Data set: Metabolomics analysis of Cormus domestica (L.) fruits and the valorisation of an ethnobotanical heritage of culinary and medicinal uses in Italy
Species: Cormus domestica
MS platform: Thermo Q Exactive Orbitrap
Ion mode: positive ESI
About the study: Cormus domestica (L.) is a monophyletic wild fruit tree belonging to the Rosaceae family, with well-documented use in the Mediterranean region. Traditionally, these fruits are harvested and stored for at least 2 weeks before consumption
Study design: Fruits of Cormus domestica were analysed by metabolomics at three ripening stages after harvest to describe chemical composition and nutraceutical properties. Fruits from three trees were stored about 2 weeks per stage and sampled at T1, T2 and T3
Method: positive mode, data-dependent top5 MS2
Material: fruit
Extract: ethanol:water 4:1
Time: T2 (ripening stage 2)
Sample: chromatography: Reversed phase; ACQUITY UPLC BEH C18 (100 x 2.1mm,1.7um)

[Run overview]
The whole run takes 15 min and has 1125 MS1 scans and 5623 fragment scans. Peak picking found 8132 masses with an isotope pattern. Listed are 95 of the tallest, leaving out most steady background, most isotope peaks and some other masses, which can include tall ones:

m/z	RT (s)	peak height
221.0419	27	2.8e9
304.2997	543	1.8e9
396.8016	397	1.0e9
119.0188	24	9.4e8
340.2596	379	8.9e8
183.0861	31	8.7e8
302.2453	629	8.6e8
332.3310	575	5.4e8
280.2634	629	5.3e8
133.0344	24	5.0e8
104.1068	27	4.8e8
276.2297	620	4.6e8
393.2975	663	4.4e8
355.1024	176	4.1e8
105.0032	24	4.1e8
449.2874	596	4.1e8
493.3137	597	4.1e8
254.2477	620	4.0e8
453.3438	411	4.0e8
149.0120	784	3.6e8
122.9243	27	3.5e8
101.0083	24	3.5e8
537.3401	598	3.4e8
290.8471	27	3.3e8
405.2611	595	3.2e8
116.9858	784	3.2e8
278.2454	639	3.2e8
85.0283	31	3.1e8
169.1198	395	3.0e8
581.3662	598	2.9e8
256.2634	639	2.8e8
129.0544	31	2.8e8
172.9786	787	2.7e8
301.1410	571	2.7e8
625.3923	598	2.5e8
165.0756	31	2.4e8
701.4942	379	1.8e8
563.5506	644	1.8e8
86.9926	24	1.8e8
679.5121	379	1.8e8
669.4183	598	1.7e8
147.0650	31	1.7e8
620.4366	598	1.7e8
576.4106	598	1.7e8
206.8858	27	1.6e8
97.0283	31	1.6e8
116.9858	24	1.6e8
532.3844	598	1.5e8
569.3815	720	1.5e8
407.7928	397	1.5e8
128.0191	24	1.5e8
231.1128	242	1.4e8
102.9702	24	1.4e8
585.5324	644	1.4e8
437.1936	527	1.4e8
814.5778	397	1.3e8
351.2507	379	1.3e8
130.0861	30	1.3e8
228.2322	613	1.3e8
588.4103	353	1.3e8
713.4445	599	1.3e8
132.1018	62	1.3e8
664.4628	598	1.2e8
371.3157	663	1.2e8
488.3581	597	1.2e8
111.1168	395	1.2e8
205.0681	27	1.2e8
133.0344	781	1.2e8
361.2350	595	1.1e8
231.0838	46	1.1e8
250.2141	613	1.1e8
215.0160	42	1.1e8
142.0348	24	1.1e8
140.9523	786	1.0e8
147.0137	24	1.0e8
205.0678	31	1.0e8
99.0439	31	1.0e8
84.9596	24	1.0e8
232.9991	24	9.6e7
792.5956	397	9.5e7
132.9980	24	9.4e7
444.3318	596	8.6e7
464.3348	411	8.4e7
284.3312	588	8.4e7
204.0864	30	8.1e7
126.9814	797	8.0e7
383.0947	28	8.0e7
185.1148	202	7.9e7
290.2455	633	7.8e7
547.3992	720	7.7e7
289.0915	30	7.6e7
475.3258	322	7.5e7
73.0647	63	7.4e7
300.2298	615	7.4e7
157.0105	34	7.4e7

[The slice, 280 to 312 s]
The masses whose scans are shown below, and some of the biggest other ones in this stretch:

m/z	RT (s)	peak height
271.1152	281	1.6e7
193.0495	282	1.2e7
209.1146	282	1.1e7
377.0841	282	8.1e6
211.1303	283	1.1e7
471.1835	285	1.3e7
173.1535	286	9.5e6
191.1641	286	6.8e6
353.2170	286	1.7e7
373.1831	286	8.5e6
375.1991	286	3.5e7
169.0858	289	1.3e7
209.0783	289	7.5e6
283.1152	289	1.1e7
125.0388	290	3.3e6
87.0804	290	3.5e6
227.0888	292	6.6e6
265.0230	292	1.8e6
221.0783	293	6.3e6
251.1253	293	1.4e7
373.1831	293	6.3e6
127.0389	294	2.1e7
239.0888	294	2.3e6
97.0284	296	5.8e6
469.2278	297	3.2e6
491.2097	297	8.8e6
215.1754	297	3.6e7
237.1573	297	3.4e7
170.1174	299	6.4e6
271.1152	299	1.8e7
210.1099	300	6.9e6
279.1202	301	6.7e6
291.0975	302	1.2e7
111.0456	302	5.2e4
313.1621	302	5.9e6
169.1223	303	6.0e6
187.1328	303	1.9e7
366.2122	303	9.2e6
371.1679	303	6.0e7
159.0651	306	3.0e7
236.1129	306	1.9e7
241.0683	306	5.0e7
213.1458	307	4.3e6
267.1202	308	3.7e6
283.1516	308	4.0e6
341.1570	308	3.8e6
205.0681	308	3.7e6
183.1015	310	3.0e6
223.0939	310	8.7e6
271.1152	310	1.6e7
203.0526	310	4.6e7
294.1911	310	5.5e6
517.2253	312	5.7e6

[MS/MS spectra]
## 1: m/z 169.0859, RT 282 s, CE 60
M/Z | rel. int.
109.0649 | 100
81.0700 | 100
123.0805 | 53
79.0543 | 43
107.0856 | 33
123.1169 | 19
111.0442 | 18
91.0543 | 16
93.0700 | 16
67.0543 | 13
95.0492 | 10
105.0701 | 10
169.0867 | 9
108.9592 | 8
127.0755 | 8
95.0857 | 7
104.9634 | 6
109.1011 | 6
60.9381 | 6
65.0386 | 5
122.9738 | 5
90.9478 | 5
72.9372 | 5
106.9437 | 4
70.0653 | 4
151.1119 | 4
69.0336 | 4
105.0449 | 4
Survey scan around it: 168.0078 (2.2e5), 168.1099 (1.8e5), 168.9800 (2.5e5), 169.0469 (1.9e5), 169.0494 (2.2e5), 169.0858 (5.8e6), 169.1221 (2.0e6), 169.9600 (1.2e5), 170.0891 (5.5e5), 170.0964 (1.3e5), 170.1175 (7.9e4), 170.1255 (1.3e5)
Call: C9H13O3+; most likely C9H12O3 as [M+H]+. No structure assigned. Confidence 0.78.
Peak formulas, by exact mass:
  65.0386: C5H5+
  67.0543: C5H7+
  69.0336: C4H5O+
  79.0543: C6H7+
  81.0700: C6H9+
  91.0543: C7H7+
  93.0700: C7H9+
  95.0492: C6H7O+
  95.0857: C7H11+
  105.0701: C8H9+
  107.0856: C8H11+
  109.0649: C7H9O+
  111.0442: C6H7O2+
  123.0805: C8H11O+
  127.0755: C7H11O2+
  169.0867: precursor
Candidates for C9H12O3 [M+H]+, with the chance of each:
  3-methyl-2-(3-oxobutyl)-2H-furan-5-one, CC(=O)CCC1OC(=O)C=C1C (26%)
  3,5-dimethyl-5-(2-oxopropyl)furan-2-one, CC(=O)CC1(C)C=C(C)C(=O)O1 (14%)
  CC(=O)CCC1=C(C)COC1=O (in silico) (5%)
  something else (55%)

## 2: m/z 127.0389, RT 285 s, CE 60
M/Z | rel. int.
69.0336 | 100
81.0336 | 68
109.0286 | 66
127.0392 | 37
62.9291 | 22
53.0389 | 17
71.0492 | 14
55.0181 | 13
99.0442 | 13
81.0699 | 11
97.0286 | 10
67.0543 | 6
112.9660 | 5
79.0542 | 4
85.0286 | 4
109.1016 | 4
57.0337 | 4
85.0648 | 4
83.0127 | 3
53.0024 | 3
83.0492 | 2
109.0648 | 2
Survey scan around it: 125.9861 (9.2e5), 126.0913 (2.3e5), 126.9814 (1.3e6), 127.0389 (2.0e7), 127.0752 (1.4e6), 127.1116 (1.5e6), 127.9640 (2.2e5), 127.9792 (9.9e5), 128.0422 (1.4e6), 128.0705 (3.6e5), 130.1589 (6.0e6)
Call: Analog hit: Monomethyl glutaric acid | COC(=O)CCCC(=O)O | [M+H-H2O]+ | delta -2.0157 | -H2. (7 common, 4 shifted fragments) That gives C6H7O3+. The formula is firmer than the structure.
Peak formulas, by exact mass:
  53.0024: C3HO+
  53.0389: C4H5+
  55.0181: C3H3O+
  57.0337: C3H5O+
  69.0336: C4H5O+
  71.0492: C4H7O+
  81.0336: C5H5O+
  83.0127: C4H3O2+
  83.0492: C5H7O+
  85.0286: C4H5O2+
  97.0286: C5H5O2+
  99.0442: C5H7O2+
  109.0286: C6H5O2+
  127.0392: precursor

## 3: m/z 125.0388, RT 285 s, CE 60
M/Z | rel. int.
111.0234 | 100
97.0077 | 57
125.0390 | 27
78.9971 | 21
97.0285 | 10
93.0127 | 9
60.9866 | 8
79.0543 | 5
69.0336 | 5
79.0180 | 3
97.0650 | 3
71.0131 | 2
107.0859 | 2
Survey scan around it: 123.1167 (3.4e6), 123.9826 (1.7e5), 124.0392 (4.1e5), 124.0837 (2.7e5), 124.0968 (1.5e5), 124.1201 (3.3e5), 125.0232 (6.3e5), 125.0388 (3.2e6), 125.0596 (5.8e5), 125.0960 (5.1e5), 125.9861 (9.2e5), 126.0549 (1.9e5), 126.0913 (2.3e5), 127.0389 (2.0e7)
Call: Probably not a sample metabolite as such: aluminium adduct ion, AlC2H10O4+. Confidence 0.86.

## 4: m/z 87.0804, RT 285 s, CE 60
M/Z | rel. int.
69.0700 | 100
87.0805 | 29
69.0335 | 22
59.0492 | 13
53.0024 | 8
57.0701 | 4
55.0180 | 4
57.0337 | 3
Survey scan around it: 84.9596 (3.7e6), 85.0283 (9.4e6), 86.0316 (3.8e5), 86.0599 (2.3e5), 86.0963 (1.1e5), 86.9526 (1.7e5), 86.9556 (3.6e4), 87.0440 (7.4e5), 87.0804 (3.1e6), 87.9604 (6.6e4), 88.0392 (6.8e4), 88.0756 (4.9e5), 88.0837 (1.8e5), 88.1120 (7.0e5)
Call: C5H11O+; most likely C5H10O as [M+H]+. No structure assigned. Confidence 0.93. Likely class: Organooxygen compounds.
Peak formulas, by exact mass:
  59.0492: C3H7O+
  69.0700: C5H9+
  87.0805: precursor
Candidates for C5H10O [M+H]+, with the chance of each:
  2-methyl-3-buten-2-ol, C=CC(C)(C)O (33%)
  Cyclopentanol, OC1CCCC1 (8%)
  2-Pentanone, CCCC(C)=O (3%)
  Isovaleraldehyde, CC(C)CC=O (3%)
  2-methylbutanal, CCC(C)C=O (3%)
  something else (50%)

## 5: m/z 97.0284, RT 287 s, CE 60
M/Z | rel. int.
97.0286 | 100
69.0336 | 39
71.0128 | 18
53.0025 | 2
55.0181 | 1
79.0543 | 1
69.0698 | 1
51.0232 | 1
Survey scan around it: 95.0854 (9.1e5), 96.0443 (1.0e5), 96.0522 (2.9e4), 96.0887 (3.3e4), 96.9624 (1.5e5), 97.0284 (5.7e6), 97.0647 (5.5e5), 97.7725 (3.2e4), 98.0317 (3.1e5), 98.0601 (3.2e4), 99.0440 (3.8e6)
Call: Ion formula C5H5O2+; adduct and structure open. Confidence 1.00.
Peak formulas, by exact mass:
  53.0025: C3HO+
  69.0336: C4H5O+
  71.0128: C3H3O2+
  97.0286: precursor

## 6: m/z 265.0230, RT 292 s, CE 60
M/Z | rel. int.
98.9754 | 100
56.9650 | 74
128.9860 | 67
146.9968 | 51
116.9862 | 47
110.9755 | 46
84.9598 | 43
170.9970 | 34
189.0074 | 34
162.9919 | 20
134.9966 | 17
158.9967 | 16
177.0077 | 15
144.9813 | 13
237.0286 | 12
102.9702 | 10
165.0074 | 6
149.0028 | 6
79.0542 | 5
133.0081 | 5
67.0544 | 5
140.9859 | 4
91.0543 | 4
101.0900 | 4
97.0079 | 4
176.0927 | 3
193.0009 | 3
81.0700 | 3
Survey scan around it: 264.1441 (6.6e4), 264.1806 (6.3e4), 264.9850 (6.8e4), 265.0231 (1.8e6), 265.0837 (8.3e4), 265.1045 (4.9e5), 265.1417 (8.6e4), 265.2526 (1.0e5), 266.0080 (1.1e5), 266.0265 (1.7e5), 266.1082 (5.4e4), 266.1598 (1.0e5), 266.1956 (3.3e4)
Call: Probably not a sample metabolite as such: calcium adduct ion, CaC7H13O8+. Confidence 0.84.

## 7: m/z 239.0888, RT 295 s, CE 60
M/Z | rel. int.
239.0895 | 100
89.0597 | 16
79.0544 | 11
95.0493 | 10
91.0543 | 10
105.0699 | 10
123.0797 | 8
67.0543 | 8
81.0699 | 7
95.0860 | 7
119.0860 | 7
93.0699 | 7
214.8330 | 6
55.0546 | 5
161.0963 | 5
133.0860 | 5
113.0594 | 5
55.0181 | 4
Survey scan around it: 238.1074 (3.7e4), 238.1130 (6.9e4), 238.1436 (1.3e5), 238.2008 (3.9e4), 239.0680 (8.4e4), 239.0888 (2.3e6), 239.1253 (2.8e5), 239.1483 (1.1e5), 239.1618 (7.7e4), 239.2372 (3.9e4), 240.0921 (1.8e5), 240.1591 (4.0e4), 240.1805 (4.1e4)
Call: Ion formula C10H16NaO5+; adduct and structure open. This ion alone may not settle the call. Confidence 0.96.
Peak formulas, by exact mass:
  55.0181: C3H3O+
  55.0546: C4H7+
  67.0543: C5H7+
  79.0544: C6H7+
  81.0699: C6H9+
  89.0597: C4H9O2+
  91.0543: C7H7+
  93.0699: C7H9+
  95.0493: C6H7O+
  95.0860: C7H11+
  105.0699: C8H9+
  113.0594: C6H9O2+
  119.0860: C9H11+
  123.0797: C8H11O+
  133.0860: C6H13O3+
  239.0895: precursor

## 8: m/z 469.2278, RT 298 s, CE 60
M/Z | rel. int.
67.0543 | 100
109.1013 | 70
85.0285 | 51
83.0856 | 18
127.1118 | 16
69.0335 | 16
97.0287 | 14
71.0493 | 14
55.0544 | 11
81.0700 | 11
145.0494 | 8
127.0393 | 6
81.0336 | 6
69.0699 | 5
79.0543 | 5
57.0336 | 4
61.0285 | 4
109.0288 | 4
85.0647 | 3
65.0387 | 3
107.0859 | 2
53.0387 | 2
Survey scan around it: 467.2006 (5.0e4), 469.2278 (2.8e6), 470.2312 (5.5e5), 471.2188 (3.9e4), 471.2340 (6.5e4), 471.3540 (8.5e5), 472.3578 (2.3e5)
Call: Ion formula C20H37O12+; adduct and structure open. Confidence 0.99.
Peak formulas, by exact mass:
  55.0544: C4H7+
  57.0336: C3H5O+
  61.0285: C2H5O2+
  67.0543: C5H7+
  69.0335: C4H5O+
  69.0699: C5H9+
  71.0493: C4H7O+
  79.0543: C6H7+
  81.0336: C5H5O+
  81.0700: C6H9+
  83.0856: C6H11+
  85.0285: C4H5O2+
  97.0287: C5H5O2+
  109.1013: C8H13+
  127.0393: C6H7O3+
  127.1118: C8H15O+
  145.0494: C6H9O4+

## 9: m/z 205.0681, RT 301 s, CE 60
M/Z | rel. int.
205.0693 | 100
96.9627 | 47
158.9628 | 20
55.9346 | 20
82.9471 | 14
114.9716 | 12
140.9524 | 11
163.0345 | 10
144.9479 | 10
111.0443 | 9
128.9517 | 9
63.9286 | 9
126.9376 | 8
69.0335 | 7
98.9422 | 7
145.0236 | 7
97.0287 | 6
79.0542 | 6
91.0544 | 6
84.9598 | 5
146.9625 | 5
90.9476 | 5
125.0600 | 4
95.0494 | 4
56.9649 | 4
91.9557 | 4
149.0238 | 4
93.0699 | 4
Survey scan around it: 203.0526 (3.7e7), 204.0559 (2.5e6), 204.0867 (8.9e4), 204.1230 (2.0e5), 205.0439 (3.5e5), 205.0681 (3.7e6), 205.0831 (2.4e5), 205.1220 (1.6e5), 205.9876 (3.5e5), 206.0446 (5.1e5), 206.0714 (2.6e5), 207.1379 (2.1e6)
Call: Best ion formula, uncertain: C6H14NaO6+. Some main peaks are unassigned, so the spectrum may be mixed.

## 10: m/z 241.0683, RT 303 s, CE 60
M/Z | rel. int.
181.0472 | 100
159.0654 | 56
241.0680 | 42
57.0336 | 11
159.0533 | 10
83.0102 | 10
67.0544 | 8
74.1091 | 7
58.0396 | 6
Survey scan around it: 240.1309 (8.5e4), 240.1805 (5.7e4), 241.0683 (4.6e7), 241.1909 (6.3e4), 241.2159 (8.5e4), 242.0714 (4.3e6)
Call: [M+Na]+ of C9H14O6, probably triacetin, CC(=O)OCC(COC(C)=O)OC(C)=O. Confidence 0.88.
Peak formulas, by exact mass:
  57.0336: C3H5O+
  67.0544: C5H7+
  83.0102: C2H4NaO2+
  159.0654: C7H11O4+
  181.0472: C7H10NaO4+
  241.0680: precursor
Candidates for C9H14O6 [M+Na]+, with the chance of each:
  triacetin, CC(=O)OCC(COC(C)=O)OC(C)=O (88%)
  something else (12%)

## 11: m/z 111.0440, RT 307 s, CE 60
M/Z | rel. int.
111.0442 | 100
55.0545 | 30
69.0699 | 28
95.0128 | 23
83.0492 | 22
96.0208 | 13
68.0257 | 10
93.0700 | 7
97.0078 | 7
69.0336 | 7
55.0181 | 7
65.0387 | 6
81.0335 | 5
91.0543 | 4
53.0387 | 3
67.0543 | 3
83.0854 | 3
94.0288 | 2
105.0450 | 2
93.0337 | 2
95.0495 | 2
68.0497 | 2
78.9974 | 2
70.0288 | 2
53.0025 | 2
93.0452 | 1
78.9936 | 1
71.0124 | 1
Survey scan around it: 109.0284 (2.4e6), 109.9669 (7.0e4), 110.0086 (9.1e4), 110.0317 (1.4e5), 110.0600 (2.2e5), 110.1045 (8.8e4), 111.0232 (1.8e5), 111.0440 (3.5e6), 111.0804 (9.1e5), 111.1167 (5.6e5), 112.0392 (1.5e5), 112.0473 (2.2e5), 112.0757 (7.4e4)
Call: C6H7O2+; most likely C6H6O2 as [M+H]+. No structure assigned. Confidence 0.85.
Peak formulas, by exact mass:
  53.0025: C3HO+
  53.0387: C4H5+
  55.0181: C3H3O+
  55.0545: C4H7+
  65.0387: C5H5+
  67.0543: C5H7+
  69.0336: C4H5O+
  81.0335: C5H5O+
  83.0492: C5H7O+
  93.0337: C6H5O+
  95.0128: C5H3O2+
  96.0208: C5H4O2+•
  111.0442: precursor
Candidates for C6H6O2 [M+H]+, with the chance of each:
  2-Acetylfuran, CC(=O)c1ccco1 (6%)
  Hydroquinone, Oc1ccc(O)cc1 (6%)
  Resorcinol, Oc1cccc(O)c1 (6%)
  Catechol, Oc1ccccc1O (4%)
  something else (78%)

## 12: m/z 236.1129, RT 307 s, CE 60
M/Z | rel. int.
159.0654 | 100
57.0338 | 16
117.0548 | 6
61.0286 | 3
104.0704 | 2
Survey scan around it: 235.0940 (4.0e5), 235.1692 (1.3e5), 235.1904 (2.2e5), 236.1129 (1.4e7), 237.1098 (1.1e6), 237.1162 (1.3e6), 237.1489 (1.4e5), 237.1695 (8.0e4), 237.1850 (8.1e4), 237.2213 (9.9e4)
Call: Appears at about the same time as scan 10, and together they fit one molecule, C9H14O6, as [M+Na]+ there and [M+NH4]+ here. [M+NH4]+ of C9H14O6, probably triacetin, CC(=O)OCC(COC(C)=O)OC(C)=O. Confidence 0.79.
Peak formulas, by exact mass:
  57.0338: C3H5O+
  117.0548: C5H9O3+
  159.0654: C7H11O4+
Candidates for C9H14O6 [M+NH4]+, with the chance of each:
  triacetin, CC(=O)OCC(COC(C)=O)OC(C)=O (79%)
  something else (21%)

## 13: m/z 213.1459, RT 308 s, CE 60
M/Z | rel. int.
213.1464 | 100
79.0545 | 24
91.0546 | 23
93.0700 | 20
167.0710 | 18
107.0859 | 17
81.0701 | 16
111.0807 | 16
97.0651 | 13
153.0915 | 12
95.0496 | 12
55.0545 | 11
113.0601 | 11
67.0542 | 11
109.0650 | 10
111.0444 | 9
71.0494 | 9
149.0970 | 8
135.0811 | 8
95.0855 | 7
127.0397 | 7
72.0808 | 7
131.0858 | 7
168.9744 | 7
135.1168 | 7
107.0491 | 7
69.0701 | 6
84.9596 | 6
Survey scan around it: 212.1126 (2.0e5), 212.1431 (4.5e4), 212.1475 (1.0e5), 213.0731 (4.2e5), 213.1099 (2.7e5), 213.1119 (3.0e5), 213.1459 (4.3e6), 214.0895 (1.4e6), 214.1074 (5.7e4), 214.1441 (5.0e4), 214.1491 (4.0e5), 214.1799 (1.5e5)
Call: By mass alone: 153.0915 C9H13O2+. Formula: undetermined. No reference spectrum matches.

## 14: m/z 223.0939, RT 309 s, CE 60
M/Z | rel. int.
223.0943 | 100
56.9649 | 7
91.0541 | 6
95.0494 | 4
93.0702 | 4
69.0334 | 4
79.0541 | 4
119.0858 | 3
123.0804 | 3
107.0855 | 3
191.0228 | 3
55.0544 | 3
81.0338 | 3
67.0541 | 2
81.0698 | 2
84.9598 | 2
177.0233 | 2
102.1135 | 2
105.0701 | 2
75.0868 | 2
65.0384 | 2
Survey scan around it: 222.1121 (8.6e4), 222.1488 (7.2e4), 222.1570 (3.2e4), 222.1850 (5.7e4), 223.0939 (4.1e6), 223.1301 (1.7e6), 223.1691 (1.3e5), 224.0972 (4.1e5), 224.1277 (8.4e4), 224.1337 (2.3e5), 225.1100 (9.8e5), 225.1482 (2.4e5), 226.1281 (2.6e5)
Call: C10H16NaO4+; most likely C10H16O4 as [M+Na]+. No structure assigned. This ion alone may not settle the call. Confidence 0.90.
Peak formulas, by exact mass:
  55.0544: C4H7+
  65.0384: C5H5+
  67.0541: C5H7+
  69.0334: C4H5O+
  79.0541: C6H7+
  81.0338: C5H5O+
  81.0698: C6H9+
  91.0541: C7H7+
  93.0702: C7H9+
  95.0494: C6H7O+
  105.0701: C8H9+
  107.0855: C8H11+
  119.0858: C9H11+
  123.0804: C8H11O+
  223.0943: precursor

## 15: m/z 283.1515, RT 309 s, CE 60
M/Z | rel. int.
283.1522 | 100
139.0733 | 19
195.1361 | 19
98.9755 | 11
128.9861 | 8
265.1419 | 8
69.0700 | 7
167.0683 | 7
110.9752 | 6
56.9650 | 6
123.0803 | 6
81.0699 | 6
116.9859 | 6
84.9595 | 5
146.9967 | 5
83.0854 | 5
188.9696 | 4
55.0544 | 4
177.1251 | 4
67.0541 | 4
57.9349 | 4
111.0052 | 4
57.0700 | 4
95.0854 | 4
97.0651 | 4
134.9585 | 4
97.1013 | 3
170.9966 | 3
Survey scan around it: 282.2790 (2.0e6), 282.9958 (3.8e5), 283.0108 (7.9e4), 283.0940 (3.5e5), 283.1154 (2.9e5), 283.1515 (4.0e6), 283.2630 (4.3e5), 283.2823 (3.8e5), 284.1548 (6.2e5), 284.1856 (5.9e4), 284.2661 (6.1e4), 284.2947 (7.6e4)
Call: C13H24NaO5+; most likely C13H24O5 as [M+Na]+. No structure assigned. Confidence 0.75.
Peak formulas, by exact mass:
  55.0544: C4H7+
  57.0700: C4H9+
  67.0541: C5H7+
  69.0700: C5H9+
  81.0699: C6H9+
  83.0854: C6H11+
  95.0854: C7H11+
  97.0651: C6H9O+
  97.1013: C7H13+
  111.0052: C3H4NaO3+
  123.0803: C8H11O+
  139.0733: C6H12NaO2+
  167.0683: C7H12NaO3+
  177.1251: C10H18NaO+
  195.1361: C10H20NaO2+
  265.1419: C13H22NaO4+
  283.1522: precursor

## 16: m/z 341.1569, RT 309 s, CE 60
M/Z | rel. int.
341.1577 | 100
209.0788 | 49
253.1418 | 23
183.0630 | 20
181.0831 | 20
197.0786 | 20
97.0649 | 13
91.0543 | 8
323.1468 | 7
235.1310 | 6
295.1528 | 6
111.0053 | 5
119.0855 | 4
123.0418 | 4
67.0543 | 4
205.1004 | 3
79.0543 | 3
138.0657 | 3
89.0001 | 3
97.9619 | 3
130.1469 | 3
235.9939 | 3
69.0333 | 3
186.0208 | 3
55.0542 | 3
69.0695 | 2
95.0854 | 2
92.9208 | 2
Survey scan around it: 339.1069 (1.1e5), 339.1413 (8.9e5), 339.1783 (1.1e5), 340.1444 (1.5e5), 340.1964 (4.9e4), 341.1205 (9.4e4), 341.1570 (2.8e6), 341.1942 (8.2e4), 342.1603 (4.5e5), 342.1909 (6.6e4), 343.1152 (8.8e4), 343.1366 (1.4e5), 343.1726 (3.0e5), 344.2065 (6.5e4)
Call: Best ion formula, uncertain: C15H26NaO7+. Confidence 0.60.
Peak formulas, by exact mass:
  55.0542: C4H7+
  67.0543: C5H7+
  69.0333: C4H5O+
  69.0695: C5H9+
  79.0543: C6H7+
  89.0001: C4H2NaO+
  91.0543: C7H7+
  95.0854: C7H11+
  97.0649: C6H9O+
  111.0053: C3H4NaO3+
  119.0855: C9H11+
  123.0418: C5H8NaO2+
  181.0831: C8H14NaO3+
  183.0630: C7H12NaO4+
  197.0786: C8H14NaO4+
  209.0788: C9H14NaO4+
  235.1310: C12H20NaO3+
  253.1418: C12H22NaO4+
  295.1528: C14H24NaO5+
  323.1468: C15H24NaO6+
  341.1577: precursor

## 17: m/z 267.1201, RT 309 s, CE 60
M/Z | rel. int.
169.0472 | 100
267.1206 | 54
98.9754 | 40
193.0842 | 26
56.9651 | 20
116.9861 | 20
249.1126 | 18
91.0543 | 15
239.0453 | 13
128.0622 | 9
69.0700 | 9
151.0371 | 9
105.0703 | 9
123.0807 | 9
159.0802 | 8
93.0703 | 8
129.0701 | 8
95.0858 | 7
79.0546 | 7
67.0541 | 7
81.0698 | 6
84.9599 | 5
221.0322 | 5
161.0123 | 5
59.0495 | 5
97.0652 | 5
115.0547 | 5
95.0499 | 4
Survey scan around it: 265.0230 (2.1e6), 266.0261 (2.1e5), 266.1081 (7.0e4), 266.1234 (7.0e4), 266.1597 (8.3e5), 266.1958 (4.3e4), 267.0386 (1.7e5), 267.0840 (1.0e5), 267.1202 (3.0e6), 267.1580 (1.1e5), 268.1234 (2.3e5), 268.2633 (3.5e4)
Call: C12H20NaO5+; most likely C12H20O5 as [M+Na]+. No structure assigned. This scan alone may not settle the call. Confidence 0.80.
Peak formulas, by exact mass:
  59.0495: C3H7O+
  67.0541: C5H7+
  69.0700: C5H9+
  79.0546: C6H7+
  81.0698: C6H9+
  91.0543: C7H7+
  93.0703: C7H9+
  95.0499: C6H7O+
  95.0858: C7H11+
  97.0652: C6H9O+
  105.0703: C8H9+
  115.0547: C9H7+
  123.0807: C8H11O+
  129.0701: C10H9+
  151.0371: C6H8NaO3+
  159.0802: C11H11O+
  169.0472: C6H10NaO4+
  193.0842: C9H14NaO3+
  267.1206: precursor

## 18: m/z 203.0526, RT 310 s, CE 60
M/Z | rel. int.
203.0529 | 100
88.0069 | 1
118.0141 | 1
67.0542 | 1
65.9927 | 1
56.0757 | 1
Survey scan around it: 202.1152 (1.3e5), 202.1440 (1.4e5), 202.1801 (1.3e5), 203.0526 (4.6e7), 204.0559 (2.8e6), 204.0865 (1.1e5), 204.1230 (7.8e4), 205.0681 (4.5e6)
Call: Ion formula C6H12NaO6+; adduct and structure open. This scan alone may not settle the call.

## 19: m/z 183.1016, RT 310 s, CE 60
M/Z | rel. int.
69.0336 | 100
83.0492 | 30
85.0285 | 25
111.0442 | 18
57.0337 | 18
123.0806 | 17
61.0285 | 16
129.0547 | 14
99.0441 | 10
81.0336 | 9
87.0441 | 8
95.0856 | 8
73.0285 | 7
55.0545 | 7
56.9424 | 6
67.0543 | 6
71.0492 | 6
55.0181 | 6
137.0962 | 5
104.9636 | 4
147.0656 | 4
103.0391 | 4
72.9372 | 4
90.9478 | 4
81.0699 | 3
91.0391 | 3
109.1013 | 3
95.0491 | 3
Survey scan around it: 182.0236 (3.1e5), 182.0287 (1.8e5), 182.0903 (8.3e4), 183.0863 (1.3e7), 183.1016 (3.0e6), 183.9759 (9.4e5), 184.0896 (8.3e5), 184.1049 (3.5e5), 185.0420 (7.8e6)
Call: C10H15O3+; most likely C10H14O3 as [M+H]+. No structure assigned. Confidence 0.76. The spectrum may be mixed.
Peak formulas, by exact mass:
  55.0181: C3H3O+
  55.0545: C4H7+
  57.0337: C3H5O+
  61.0285: C2H5O2+
  67.0543: C5H7+
  69.0336: C4H5O+
  71.0492: C4H7O+
  73.0285: C3H5O2+
  81.0336: C5H5O+
  83.0492: C5H7O+
  85.0285: C4H5O2+
  87.0441: C4H7O2+
  95.0856: C7H11+
  99.0441: C5H7O2+
  111.0442: C6H7O2+
  123.0806: C8H11O+
  129.0547: C6H9O3+
  137.0962: C9H13O+

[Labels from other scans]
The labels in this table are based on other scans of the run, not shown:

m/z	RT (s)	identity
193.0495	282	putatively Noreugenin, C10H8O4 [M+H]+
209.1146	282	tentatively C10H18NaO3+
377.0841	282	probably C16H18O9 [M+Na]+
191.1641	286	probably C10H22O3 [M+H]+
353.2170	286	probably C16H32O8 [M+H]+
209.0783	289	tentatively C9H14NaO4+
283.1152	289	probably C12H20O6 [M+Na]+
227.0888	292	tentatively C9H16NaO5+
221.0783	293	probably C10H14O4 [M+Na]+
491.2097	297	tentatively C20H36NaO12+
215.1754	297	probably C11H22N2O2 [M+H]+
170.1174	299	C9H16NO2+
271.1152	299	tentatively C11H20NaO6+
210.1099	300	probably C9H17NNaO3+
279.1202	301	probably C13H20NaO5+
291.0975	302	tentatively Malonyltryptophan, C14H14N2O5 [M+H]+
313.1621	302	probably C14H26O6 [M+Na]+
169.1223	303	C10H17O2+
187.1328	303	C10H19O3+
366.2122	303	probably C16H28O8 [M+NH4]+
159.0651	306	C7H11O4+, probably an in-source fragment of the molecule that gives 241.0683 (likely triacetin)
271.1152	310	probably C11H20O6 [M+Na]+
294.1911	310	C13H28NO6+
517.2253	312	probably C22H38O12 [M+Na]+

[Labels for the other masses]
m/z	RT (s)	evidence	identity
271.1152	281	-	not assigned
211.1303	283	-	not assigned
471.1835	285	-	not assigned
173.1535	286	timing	probably [M+H-H2O]+ of the molecule that gives 191.1641 (C10H22O3)
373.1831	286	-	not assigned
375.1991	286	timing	probably [M+Na]+ of the molecule that gives 353.2170 (C16H32O8)
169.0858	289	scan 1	probably C9H12O3 [M+H]+
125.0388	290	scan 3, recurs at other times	probably an aluminium adduct ion (perhaps background, or a peak's tail)
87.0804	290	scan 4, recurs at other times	probably C5H10O [M+H]+ (perhaps background, or a peak's tail)
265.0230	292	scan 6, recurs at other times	probably a calcium adduct ion (perhaps background, or a peak's tail)
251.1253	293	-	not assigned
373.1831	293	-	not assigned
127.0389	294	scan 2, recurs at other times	C6H7O3+ (perhaps background, or a peak's tail)
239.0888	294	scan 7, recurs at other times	probably C10H16NaO5+ (perhaps background, or a peak's tail)
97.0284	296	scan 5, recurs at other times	C5H5O2+ (perhaps background, or a peak's tail)
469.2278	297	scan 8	C20H37O12+
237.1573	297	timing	probably [M+Na]+ of the molecule that gives 215.1754 (C11H22N2O2)
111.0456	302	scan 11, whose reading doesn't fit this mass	not assigned
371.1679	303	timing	probably [M+Na]+ of the molecule that gives 366.2122 (C16H28O8)
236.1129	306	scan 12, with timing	probably [M+NH4]+ of the molecule that gives 241.0683 (likely triacetin)
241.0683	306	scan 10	likely triacetin, C9H14O6 [M+Na]+
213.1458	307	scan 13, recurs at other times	not assigned (perhaps background, or a peak's tail)
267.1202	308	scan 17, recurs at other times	probably C12H20O5 [M+Na]+ (perhaps background, or a peak's tail)
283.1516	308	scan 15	probably C13H24O5 [M+Na]+
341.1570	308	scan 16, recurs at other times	tentatively C15H26NaO7+ (perhaps background, or a peak's tail)
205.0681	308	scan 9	tentatively C6H14NaO6+ (the spectrum may be mixed)
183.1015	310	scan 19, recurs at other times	probably C10H14O3 [M+H]+ (the spectrum may be mixed) (perhaps background, or a peak's tail)
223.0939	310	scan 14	probably C10H16O4 [M+Na]+
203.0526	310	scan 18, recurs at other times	probably C6H12NaO6+ (perhaps background, or a peak's tail)

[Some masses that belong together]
- At 286 s, 2 masses probably come from one molecule, C16H32O8: 353.2170 [M+H]+ and 375.1991 [M+Na]+.
- At 286 s, 2 masses probably come from one molecule, C10H22O3: 191.1641 [M+H]+ and 173.1535 [M+H-H2O]+.
- At 297 s, 2 masses probably come from one molecule, C11H22N2O2: 215.1754 [M+H]+ and 237.1573 [M+Na]+.
- At 303 s, 2 masses probably come from one molecule, C16H28O8: 366.2122 [M+NH4]+ and 371.1679 [M+Na]+.
- At 306 s, 3 masses probably come from one molecule, likely triacetin (C9H14O6): 241.0683 [M+Na]+, 236.1129 [M+NH4]+ and 159.0651 fragment.